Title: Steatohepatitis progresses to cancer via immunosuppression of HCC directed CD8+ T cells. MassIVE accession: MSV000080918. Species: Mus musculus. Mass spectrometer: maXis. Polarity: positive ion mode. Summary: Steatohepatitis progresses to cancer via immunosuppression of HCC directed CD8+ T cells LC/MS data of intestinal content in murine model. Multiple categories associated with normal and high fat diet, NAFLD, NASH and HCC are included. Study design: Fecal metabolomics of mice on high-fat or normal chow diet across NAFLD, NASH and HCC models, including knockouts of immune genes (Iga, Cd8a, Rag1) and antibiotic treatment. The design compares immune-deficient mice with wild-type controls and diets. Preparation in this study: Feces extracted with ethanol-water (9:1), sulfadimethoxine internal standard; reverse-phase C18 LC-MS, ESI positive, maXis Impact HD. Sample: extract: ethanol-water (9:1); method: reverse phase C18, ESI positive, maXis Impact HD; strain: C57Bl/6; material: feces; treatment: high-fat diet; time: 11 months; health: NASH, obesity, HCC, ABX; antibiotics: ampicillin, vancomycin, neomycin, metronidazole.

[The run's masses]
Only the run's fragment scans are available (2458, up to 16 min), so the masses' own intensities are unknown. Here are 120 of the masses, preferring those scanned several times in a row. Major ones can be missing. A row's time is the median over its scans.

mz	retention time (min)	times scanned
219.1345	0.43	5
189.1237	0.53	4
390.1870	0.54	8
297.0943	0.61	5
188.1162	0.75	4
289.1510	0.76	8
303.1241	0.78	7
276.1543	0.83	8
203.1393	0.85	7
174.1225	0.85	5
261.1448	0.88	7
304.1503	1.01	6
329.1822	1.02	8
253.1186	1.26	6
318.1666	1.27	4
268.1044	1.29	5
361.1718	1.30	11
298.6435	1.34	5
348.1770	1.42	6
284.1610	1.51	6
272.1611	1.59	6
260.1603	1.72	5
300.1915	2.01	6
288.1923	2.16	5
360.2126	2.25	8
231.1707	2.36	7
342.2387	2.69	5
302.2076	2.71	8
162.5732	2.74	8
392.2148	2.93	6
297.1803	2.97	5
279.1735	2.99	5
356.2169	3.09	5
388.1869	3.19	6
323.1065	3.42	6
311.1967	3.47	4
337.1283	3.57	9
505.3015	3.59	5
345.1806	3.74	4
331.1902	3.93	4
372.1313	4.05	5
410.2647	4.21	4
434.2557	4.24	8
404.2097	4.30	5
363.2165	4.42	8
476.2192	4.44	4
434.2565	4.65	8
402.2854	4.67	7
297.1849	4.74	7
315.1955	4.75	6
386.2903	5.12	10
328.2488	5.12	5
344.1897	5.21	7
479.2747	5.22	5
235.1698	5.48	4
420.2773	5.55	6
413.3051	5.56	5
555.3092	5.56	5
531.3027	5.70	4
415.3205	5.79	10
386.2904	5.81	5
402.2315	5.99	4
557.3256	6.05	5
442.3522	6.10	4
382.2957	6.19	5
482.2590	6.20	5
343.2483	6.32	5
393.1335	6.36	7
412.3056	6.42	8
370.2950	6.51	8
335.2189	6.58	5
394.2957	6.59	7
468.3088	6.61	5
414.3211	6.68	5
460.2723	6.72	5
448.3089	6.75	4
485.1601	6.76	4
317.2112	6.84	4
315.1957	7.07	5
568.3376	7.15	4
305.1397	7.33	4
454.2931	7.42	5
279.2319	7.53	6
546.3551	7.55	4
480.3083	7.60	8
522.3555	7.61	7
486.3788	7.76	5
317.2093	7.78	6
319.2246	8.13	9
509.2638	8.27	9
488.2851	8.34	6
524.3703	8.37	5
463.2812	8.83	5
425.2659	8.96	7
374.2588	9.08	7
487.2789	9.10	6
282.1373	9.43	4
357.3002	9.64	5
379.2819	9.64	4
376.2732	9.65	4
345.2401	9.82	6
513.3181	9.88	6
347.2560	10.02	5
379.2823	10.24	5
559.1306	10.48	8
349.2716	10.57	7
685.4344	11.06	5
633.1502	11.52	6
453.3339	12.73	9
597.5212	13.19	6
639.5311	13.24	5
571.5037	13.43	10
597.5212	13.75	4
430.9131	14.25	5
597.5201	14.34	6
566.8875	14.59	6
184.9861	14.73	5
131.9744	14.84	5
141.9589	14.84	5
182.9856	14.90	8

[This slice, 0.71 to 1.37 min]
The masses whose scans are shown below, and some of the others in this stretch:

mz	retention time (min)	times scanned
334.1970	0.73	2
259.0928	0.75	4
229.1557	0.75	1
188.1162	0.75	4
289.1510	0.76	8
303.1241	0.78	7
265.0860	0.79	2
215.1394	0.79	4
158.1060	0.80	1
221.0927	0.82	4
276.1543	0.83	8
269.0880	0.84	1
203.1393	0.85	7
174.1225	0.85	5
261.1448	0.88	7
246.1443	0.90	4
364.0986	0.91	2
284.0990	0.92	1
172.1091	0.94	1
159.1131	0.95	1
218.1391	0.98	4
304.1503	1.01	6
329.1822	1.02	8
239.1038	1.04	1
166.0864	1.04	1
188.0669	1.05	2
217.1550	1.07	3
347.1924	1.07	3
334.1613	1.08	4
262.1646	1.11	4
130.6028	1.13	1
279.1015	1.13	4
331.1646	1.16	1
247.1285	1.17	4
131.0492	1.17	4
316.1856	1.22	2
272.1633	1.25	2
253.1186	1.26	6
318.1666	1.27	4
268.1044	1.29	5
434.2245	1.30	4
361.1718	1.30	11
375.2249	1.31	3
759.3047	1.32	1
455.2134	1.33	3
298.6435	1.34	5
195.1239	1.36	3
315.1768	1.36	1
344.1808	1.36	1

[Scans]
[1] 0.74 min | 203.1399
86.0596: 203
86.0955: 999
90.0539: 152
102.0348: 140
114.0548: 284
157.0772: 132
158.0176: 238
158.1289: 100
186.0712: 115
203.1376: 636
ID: C9H19N2O3+; most likely C9H18N2O3 as [M+H]+. No structure assigned.
Peaks:
86.0596 C4H8NO+
86.0955 C5H12N+
90.0539 C3H8NO2+
102.0348 C7H4N+
114.0548 C5H8NO2+ loss of C4H11NO
203.1376 precursor

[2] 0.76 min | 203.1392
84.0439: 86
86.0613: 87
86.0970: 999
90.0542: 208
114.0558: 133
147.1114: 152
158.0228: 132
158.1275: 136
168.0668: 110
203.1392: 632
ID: C9H19N2O3+; most likely C9H18N2O3 as [M+H]+. No structure assigned.
Peaks:
84.0439 C4H6NO+
86.0613 C4H8NO+
86.0970 C5H12N+
90.0542 C3H8NO2+
114.0558 C5H8NO2+ loss of C4H11NO
147.1114 C6H15N2O2+ loss of C3H4O
203.1392 precursor

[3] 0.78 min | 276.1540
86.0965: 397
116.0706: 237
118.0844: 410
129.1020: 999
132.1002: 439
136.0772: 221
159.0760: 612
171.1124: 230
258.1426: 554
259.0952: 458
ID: Neutral losses: H2O to 258.1426. By mass alone: 116.0706 C5H10NO2+, 86.0965 C5H12N+. Often a marker: 86.0965 (leucine or isoleucine immonium); isomers are possible. Tentative formulas, best first: C11H22N3O5+, score 0.21.

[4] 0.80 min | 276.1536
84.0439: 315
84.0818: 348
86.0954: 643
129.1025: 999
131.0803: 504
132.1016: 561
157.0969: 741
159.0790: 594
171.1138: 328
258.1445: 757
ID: Neutral losses: H2O to 258.1445. Tentative formulas, best first: C11H22N3O5+, score 0.75. The first would be C11H21N3O5 as [M+H]+. Assuming C11H22N3O5+: assigned product ions: 258.1445 C11H20N3O4+, 171.1138 C8H15N2O2+, 157.0969 C7H13N2O2+, 132.1016 C6H14NO2+, 131.0803 C5H11N2O2+, 129.1025 C6H13N2O+, 86.0954 C5H12N+, 84.0818 C5H10N+, 84.0439 C4H6NO+.

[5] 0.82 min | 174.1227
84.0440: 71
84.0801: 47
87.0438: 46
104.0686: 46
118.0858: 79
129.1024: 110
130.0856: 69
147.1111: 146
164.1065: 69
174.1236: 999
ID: Ion formula probably C7H16N3O2+. A better scan would help confirm this.
Peaks:
84.0440 C4H6NO+ loss of C3H10N2O
84.0801 C5H10N+ loss of C2H6N2O2
87.0438 C4H7O2+ loss of C3H9N3
118.0858 C5H12NO2+ loss of C2H4N2
129.1024 C6H13N2O+ loss of CH3NO
130.0856 C6H12NO2+ loss of CH4N2
174.1236 precursor

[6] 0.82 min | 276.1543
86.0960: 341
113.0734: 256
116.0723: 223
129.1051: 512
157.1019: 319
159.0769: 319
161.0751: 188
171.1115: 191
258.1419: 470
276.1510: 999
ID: By mass alone: 157.1019 C12H13+, 116.0723 C5H10NO2+, 86.0960 C5H12N+. Often a marker: 86.0960 (leucine or isoleucine immonium); isomers are possible.

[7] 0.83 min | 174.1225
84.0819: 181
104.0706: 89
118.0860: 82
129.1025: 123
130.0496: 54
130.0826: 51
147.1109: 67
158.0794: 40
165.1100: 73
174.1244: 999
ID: C7H16N3O2+; most likely C7H15N3O2 as [M+H]+. No structure assigned. A better scan would help confirm this.
Peaks:
84.0819 C5H10N+ loss of C2H6N2O2
104.0706 C4H10NO2+ loss of C3H6N2
118.0860 C5H12NO2+ loss of C2H4N2
129.1025 C6H13N2O+ loss of CH3NO
174.1244 precursor

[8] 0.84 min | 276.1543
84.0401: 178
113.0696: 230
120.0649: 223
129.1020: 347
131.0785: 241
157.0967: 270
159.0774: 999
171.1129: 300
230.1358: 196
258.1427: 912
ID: Neutral losses: H2O to 258.1427. Tentative formulas, best first: C11H22N3O5+, score 0.82. The first would be C11H21N3O5 as [M+H]+. Assuming C11H22N3O5+: fragments: 258.1427 C11H20N3O4+, 171.1129 C8H15N2O2+, 159.0774 C6H11N2O3+, 157.0967 C7H13N2O2+, 129.1020 C6H13N2O+, 120.0649 C4H10NO3+, 113.0696 C5H9N2O+.

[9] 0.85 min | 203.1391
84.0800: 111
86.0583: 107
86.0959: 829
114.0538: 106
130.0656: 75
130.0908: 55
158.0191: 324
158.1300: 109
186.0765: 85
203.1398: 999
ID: Ion formula probably C9H19N2O3+.
Peaks:
84.0800 C5H10N+
86.0959 C5H12N+
114.0538 C5H8NO2+ loss of C4H11NO
203.1398 precursor

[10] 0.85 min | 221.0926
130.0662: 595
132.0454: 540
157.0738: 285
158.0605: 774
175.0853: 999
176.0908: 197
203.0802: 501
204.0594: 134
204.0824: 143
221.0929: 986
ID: C11H13N2O3+; most likely C11H12N2O3 as [M+H]+. No structure assigned.
Ranked candidates for C11H12N2O3 [M+H]+:
2-hydroxy-tryptophan, NC(Cc1c(O)[nH]c2ccccc12)C(=O)O: 0.12
Oxindolylalanine, NC(CC1C(=O)Nc2ccccc21)C(=O)O: 0.06
none of these: 0.82
Peaks:
130.0662 C9H8N+ loss of C2H5NO3
132.0454 C8H6NO+ loss of C3H7NO2
158.0605 C10H8NO+ loss of CH5NO2
175.0853 C10H11N2O+ loss of CH2O2
203.0802 C11H11N2O2+ loss of H2O
221.0929 precursor

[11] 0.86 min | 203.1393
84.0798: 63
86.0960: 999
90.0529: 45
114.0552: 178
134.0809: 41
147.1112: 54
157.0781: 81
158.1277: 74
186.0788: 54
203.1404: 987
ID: C9H19N2O3+; most likely C9H18N2O3 as [M+H]+. No structure assigned.
Ranked candidates for C9H18N2O3 [M+H]+:
Leu-ala, CC(C)CC(N)C(=O)NC(C)C(=O)O: 0.10
Ala-Ile, CCC(C)C(NC(=O)C(C)N)C(=O)O: 0.05
none of these: 0.85
Peaks:
84.0798 C5H10N+
86.0960 C5H12N+
114.0552 C5H8NO2+ loss of C4H11NO
134.0809 C5H12NO3+ loss of C4H7N
203.1404 precursor

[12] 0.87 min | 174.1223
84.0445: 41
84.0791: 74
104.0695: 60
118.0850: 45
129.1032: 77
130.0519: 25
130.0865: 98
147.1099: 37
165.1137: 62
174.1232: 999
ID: Ion formula probably C7H16N3O2+. A better scan would help confirm this.

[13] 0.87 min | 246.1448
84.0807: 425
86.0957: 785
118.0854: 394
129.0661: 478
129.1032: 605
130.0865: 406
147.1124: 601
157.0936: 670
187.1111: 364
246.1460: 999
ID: [M+H]+ of C10H19N3O4; a weak lead is Asparaginyl-Isoleucine, CCC(C)C(NC(=O)C(N)CC(N)=O)C(=O)O or something close to it. A better scan would help confirm this.
Ranked candidates for C10H19N3O4 [M+H]+:
Asparaginyl-Isoleucine, CCC(C)C(NC(=O)C(N)CC(N)=O)C(=O)O: 0.36
Asn-Leu, CC(C)CC(NC(=O)C(N)CC(N)=O)C(=O)O: 0.03
none of these: 0.61
Peaks:
84.0807 C5H10N+
86.0957 C5H12N+
118.0854 C5H12NO2+
129.0661 C5H9N2O2+
129.1032 C6H13N2O+
130.0865 C6H12NO2+
147.1124 C6H15N2O2+ loss of C4H5NO2
246.1460 precursor

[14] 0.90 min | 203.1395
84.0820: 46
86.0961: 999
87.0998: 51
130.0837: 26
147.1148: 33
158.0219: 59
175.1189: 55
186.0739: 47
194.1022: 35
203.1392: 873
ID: C9H19N2O3+; most likely C9H18N2O3 as [M+H]+. No structure assigned. A better scan would help confirm this.
Ranked candidates for C9H18N2O3 [M+H]+:
Leu-ala, CC(C)CC(N)C(=O)NC(C)C(=O)O: 0.12
Ala-Ile, CCC(C)C(NC(=O)C(C)N)C(=O)O: 0.05
none of these: 0.83
Peaks:
84.0820 C5H10N+
86.0961 C5H12N+
203.1392 precursor

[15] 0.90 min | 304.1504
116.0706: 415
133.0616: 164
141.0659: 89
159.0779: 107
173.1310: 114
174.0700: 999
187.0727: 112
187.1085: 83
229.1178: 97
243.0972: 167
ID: C12H22N3O6+; most likely C12H21N3O6 as [M+H]+. No structure assigned.

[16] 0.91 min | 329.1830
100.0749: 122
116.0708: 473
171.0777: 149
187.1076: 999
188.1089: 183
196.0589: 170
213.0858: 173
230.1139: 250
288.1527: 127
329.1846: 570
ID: By mass alone: 116.0708 C5H10NO2+.

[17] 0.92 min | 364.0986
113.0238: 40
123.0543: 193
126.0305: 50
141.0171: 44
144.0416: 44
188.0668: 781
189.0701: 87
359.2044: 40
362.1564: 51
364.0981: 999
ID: C12H18N3O10+; most likely C12H17N3O10 as [M+H]+. No structure assigned. Likely class: Organooxygen compounds.
Ranked candidates for C12H17N3O10 [M+H]+:
O=C(O)C1OC(OCCn2c([N+](=O)[O-])cnc2CO)C(O)C(O)C1O: 0.24
O=C(O)C1OC(OCc2ncc([N+](=O)[O-])n2CCO)C(O)C(O)C1O (in silico): 0.04
none of these: 0.72
Peaks:
113.0238 C5H5O3+
123.0543 C6H7N2O+
126.0305 C4H4N3O2+
144.0416 C4H6N3O3+
188.0668 C6H10N3O4+
364.0981 precursor

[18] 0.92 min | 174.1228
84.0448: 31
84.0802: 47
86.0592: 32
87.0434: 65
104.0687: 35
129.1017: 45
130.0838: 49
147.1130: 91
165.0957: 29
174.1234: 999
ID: Ion formula probably C7H16N3O2+. A better scan would help confirm this.
Peaks:
84.0448 C4H6NO+ loss of C3H10N2O
84.0802 C5H10N+ loss of C2H6N2O2
86.0592 C4H8NO+ loss of C3H8N2O
87.0434 C4H7O2+ loss of C3H9N3
129.1017 C6H13N2O+ loss of CH3NO
147.1130 C6H15N2O2+ loss of HCN
174.1234 precursor

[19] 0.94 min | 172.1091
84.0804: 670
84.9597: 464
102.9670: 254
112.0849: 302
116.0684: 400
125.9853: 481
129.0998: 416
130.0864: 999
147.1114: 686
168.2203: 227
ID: By mass alone: 84.0804 C5H10N+. Often a marker: 84.0804 (lysine or pipecolate immonium); isomers are possible.

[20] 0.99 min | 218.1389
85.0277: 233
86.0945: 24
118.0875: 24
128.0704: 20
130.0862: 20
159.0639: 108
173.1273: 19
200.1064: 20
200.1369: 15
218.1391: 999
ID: Ion formula C10H20NO4+; adduct and structure open.
Peaks:
85.0277 C4H5O2+
118.0875 C5H12NO2+
128.0704 C6H10NO2+ loss of C4H10O2
130.0862 C6H12NO2+ loss of C4H8O2
159.0639 C7H11O4+ loss of C3H9N
218.1391 precursor

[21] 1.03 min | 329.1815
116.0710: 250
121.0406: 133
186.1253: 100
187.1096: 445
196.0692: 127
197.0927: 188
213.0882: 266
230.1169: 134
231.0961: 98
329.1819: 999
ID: By mass alone: 116.0710 C5H10NO2+.

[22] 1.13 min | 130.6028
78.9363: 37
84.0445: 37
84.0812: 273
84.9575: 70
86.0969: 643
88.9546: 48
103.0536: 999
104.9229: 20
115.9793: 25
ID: Not annotated.

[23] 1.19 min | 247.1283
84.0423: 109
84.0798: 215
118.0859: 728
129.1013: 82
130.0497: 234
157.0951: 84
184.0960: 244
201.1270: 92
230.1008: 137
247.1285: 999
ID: C10H19N2O5+; most likely C10H18N2O5 as [M+H]+. No structure assigned.
Ranked candidates for C10H18N2O5 [M+H]+:
gamma-glutamylvaline, CC(C)C(NC(=O)CCC(N)C(=O)O)C(=O)O: 0.31
2-amino-5-[[(1S)-1-carboxybutyl]amino]-5-oxopentanoic acid, CCCC(NC(=O)CCC(N)C(=O)O)C(=O)O: 0.13
none of these: 0.56
Peaks:
84.0798 C5H10N+
118.0859 C5H12NO2+
129.1013 C6H13N2O+
130.0497 C5H8NO3+
184.0960 C9H14NO3+ loss of CH5NO2
230.1008 C10H16NO5+ loss of NH3
247.1285 precursor

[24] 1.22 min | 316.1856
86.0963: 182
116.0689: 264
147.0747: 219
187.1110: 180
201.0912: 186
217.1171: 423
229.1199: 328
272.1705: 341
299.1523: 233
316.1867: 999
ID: Ion formula probably C14H26N3O5+. A better scan would help confirm this.
Peaks:
86.0963 C5H12N+
187.1110 C13H15O+
201.0912 C13H13O2+
217.1171 C9H17N2O4+ loss of C5H9NO
229.1199 C10H17N2O4+ loss of C4H9NO
316.1867 precursor

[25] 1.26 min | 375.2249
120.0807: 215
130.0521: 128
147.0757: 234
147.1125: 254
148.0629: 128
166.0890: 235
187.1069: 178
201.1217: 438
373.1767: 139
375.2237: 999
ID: Unknown.

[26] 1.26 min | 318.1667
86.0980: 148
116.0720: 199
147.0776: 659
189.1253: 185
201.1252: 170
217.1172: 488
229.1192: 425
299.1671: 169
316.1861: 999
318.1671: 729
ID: C13H24N3O6+; most likely C13H23N3O6 as [M+H]+. No structure assigned.
Peaks:
86.0980 C5H12N+
116.0720 C5H10NO2+
147.0776 C5H11N2O3+
189.1253 C8H17N2O3+
201.1252 C9H17N2O3+
217.1172 C9H17N2O4+
229.1192 C10H17N2O4+ loss of C3H7NO2
318.1671 precursor

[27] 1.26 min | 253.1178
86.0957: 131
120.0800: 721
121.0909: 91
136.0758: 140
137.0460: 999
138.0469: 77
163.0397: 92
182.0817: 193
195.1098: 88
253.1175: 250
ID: Ion formula probably C12H17N2O4+. A better scan would help confirm this.
Ranked candidates for C12H16N2O4 [M+H]+:
H-Phe-Ser-OH, NC(Cc1ccccc1)C(=O)NC(CO)C(=O)O: 0.49
none of these: 0.51
Peaks:
86.0957 C5H12N+
120.0800 C8H10N+
136.0758 C8H10NO+
163.0397 C9H7O3+ loss of C3H10N2O
182.0817 C9H12NO3+ loss of C3H5NO
253.1175 precursor

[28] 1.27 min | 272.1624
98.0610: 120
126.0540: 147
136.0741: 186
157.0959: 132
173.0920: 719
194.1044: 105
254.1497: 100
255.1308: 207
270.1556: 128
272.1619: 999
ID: Ion formula probably C12H22N3O4+. A better scan would help confirm this.
Peaks:
98.0610 C5H8NO+
126.0540 C6H8NO2+
157.0959 C7H13N2O2+
173.0920 C7H13N2O3+ loss of C5H9NO
254.1497 C12H20N3O3+ loss of H2O
272.1619 precursor

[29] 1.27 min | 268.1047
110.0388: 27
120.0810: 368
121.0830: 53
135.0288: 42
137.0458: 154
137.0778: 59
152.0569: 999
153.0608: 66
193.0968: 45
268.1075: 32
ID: [M+H]+ of C10H13N5O4; best candidate, uncertain: 2'-Deoxyguanosine, N=c1nc(O)c2ncn(C3CC(O)C(CO)O3)c2[nH]1.
Ranked candidates for C10H13N5O4 [M+H]+:
2'-Deoxyguanosine, N=c1nc(O)c2ncn(C3CC(O)C(CO)O3)c2[nH]1: 0.56
Nc1nc(=O)c2ncn(C3OC(CO)CC3O)c2[nH]1: 0.04
none of these: 0.40
Peaks:
120.0810 C8H10N+
135.0288 C5H3N4O+
137.0458 C5H5N4O+
152.0569 C5H6N5O+
268.1075 precursor

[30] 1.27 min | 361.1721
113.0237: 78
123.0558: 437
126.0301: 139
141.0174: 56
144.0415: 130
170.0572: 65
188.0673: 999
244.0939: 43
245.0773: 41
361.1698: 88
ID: Ion formula probably C14H25N4O7+.
Peaks:
113.0237 C5H5O3+
123.0558 C6H7N2O+
126.0301 C4H4N3O2+
141.0174 C6H5O4+
144.0415 C4H6N3O3+
170.0572 C6H8N3O3+
188.0673 C6H10N3O4+
244.0939 C9H14N3O5+
245.0773 C9H13N2O6+
361.1698 precursor

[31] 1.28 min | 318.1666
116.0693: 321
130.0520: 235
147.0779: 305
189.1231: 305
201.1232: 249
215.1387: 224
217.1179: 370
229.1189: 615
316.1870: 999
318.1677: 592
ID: C13H24N3O6+; most likely C13H23N3O6 as [M+H]+. No structure assigned. A better scan would help confirm this.
Peaks:
116.0693 C5H10NO2+
147.0779 C5H11N2O3+
189.1231 C8H17N2O3+
201.1232 C9H17N2O3+
215.1387 C10H19N2O3+
217.1179 C9H17N2O4+
229.1189 C10H17N2O4+ loss of C3H7NO2
318.1677 precursor

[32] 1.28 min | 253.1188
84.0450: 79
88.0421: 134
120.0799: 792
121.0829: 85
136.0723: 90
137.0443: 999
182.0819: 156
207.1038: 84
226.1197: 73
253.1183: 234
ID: By mass alone: 84.0450 C4H6NO+. Tentative formulas, best first: C10H22O5P+, score 0.10.

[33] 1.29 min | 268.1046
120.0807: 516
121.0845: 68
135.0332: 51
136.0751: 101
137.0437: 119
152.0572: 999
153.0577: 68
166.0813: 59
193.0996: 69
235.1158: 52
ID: [M+H]+ of C10H13N5O4; best candidate, uncertain: 2'-Deoxyguanosine, N=c1nc(O)c2ncn(C3CC(O)C(CO)O3)c2[nH]1. Likely class: Purine nucleosides.
Ranked candidates for C10H13N5O4 [M+H]+:
2'-Deoxyguanosine, N=c1nc(O)c2ncn(C3CC(O)C(CO)O3)c2[nH]1: 0.55
Nc1nc(=O)c2ncn(C3OC(CO)CC3O)c2[nH]1: 0.04
none of these: 0.41
Peaks:
120.0807 C8H10N+
136.0751 C8H10NO+
152.0572 C5H6N5O+

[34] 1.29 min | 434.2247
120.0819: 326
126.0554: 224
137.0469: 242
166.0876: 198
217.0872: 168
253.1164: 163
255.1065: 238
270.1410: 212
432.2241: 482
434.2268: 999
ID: Not annotated.

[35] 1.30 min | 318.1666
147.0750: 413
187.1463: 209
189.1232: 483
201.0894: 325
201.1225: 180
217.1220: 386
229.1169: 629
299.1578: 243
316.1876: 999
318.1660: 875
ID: C13H24N3O6+; most likely C13H23N3O6 as [M+H]+. No structure assigned. A better scan would help confirm this.
Peaks:
147.0750 C5H11N2O3+
187.1463 C9H19N2O2+
189.1232 C8H17N2O3+
201.1225 C9H17N2O3+
229.1169 C10H17N2O4+ loss of C3H7NO2
318.1660 precursor

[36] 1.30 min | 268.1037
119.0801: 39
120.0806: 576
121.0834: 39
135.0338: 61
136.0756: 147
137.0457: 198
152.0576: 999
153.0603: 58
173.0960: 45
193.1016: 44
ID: [M+H]+ of C10H13N5O4; best candidate, uncertain: 2'-Deoxyguanosine, N=c1nc(O)c2ncn(C3CC(O)C(CO)O3)c2[nH]1.
Ranked candidates for C10H13N5O4 [M+H]+:
2'-Deoxyguanosine, N=c1nc(O)c2ncn(C3CC(O)C(CO)O3)c2[nH]1: 0.55
Nc1nc(=O)c2ncn(C3OC(CO)CC3O)c2[nH]1: 0.04
none of these: 0.41
Peaks:
120.0806 C8H10N+
136.0756 C8H10NO+
137.0457 C5H5N4O+
152.0576 C5H6N5O+

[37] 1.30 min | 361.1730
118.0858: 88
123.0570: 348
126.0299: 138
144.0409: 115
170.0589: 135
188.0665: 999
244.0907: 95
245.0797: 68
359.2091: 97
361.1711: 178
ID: Ion formula probably C14H25N4O7+.
Peaks:
118.0858 C5H12NO2+
123.0570 C6H7N2O+
126.0299 C4H4N3O2+
144.0409 C4H6N3O3+
188.0665 C6H10N3O4+
244.0907 C9H14N3O5+
361.1711 precursor

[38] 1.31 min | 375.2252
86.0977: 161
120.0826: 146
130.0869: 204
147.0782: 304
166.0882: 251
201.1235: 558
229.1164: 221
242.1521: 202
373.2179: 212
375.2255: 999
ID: By mass alone: 86.0977 C5H12N+. Often a marker: 86.0977 (leucine or isoleucine immonium); isomers are possible.

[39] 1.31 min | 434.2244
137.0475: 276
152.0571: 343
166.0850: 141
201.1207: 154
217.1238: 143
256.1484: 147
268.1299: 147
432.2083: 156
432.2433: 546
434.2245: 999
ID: No confident match or formula.

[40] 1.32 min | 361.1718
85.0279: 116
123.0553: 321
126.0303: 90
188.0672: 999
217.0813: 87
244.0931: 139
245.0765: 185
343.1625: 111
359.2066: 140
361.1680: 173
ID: Ion formula probably C14H25N4O7+.
Peaks:
85.0279 C4H5O2+
123.0553 C6H7N2O+
126.0303 C4H4N3O2+
188.0672 C6H10N3O4+
217.0813 C8H13N2O5+
244.0931 C9H14N3O5+
245.0765 C9H13N2O6+
343.1625 C14H23N4O6+ loss of H2O

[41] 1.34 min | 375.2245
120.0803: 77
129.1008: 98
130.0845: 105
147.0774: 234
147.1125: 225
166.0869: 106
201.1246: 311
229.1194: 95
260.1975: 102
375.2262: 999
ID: Ion formula probably C16H31N4O6+. This spectrum alone may not be enough to confirm it.
Peaks:
120.0803 C8H10N+
129.1008 C6H13N2O+
147.0774 C5H11N2O3+
147.1125 C6H15N2O2+
166.0869 C9H12NO2+
201.1246 C9H17N2O3+
229.1194 C10H17N2O4+
260.1975 C12H26N3O3+
375.2262 precursor

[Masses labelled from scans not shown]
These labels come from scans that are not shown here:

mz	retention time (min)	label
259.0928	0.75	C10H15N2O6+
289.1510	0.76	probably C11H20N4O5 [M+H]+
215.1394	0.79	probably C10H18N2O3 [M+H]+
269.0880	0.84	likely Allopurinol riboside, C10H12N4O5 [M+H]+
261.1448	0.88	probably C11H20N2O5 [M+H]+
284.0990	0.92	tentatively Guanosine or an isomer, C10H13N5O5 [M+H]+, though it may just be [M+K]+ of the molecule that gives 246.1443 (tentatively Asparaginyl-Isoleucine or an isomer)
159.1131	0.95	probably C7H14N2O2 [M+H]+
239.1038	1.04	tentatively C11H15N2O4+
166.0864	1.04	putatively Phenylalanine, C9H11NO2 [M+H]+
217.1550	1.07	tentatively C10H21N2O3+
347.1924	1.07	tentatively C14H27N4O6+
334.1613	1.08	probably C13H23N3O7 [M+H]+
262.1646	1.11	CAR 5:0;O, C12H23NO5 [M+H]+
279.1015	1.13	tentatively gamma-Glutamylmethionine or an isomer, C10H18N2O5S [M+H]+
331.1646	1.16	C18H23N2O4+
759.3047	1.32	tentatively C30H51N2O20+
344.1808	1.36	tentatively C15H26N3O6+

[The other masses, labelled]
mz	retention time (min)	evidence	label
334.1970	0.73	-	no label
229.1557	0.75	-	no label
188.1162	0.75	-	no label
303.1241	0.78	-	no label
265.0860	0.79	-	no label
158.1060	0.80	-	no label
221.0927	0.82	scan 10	probably C11H12N2O3 [M+H]+
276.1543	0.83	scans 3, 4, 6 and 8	no label
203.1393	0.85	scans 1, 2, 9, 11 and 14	probably C9H18N2O3 [M+H]+
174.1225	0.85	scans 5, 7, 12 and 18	probably C7H15N3O2 [M+H]+
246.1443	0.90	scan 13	tentatively Asparaginyl-Isoleucine or an isomer, C10H19N3O4 [M+H]+
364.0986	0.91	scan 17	probably C12H17N3O10 [M+H]+
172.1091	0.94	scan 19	no label
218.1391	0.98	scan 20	C10H20NO4+
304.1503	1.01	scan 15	probably C12H21N3O6 [M+H]+
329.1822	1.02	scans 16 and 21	no label
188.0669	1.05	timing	probably [M+Na]+ of the molecule that gives 166.0864 (putatively Phenylalanine)
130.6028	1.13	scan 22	no label
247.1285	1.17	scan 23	probably C10H18N2O5 [M+H]+
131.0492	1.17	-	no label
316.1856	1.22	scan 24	tentatively C14H26N3O5+
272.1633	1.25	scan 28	tentatively C12H22N3O4+
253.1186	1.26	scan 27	tentatively C12H17N2O4+
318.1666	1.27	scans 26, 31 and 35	probably C13H23N3O6 [M+H]+
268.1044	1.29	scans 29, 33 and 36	tentatively 2'-Deoxyguanosine, C10H13N5O4 [M+H]+
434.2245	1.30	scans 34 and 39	no label
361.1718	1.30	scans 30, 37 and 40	tentatively C14H25N4O7+
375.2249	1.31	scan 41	tentatively C16H31N4O6+
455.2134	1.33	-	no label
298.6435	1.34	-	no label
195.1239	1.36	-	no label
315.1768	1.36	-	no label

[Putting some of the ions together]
- At 1.04 min, 2 masses probably come from one molecule, putatively Phenylalanine (C9H11NO2): 166.0864 [M+H]+ and 188.0669 [M+Na]+.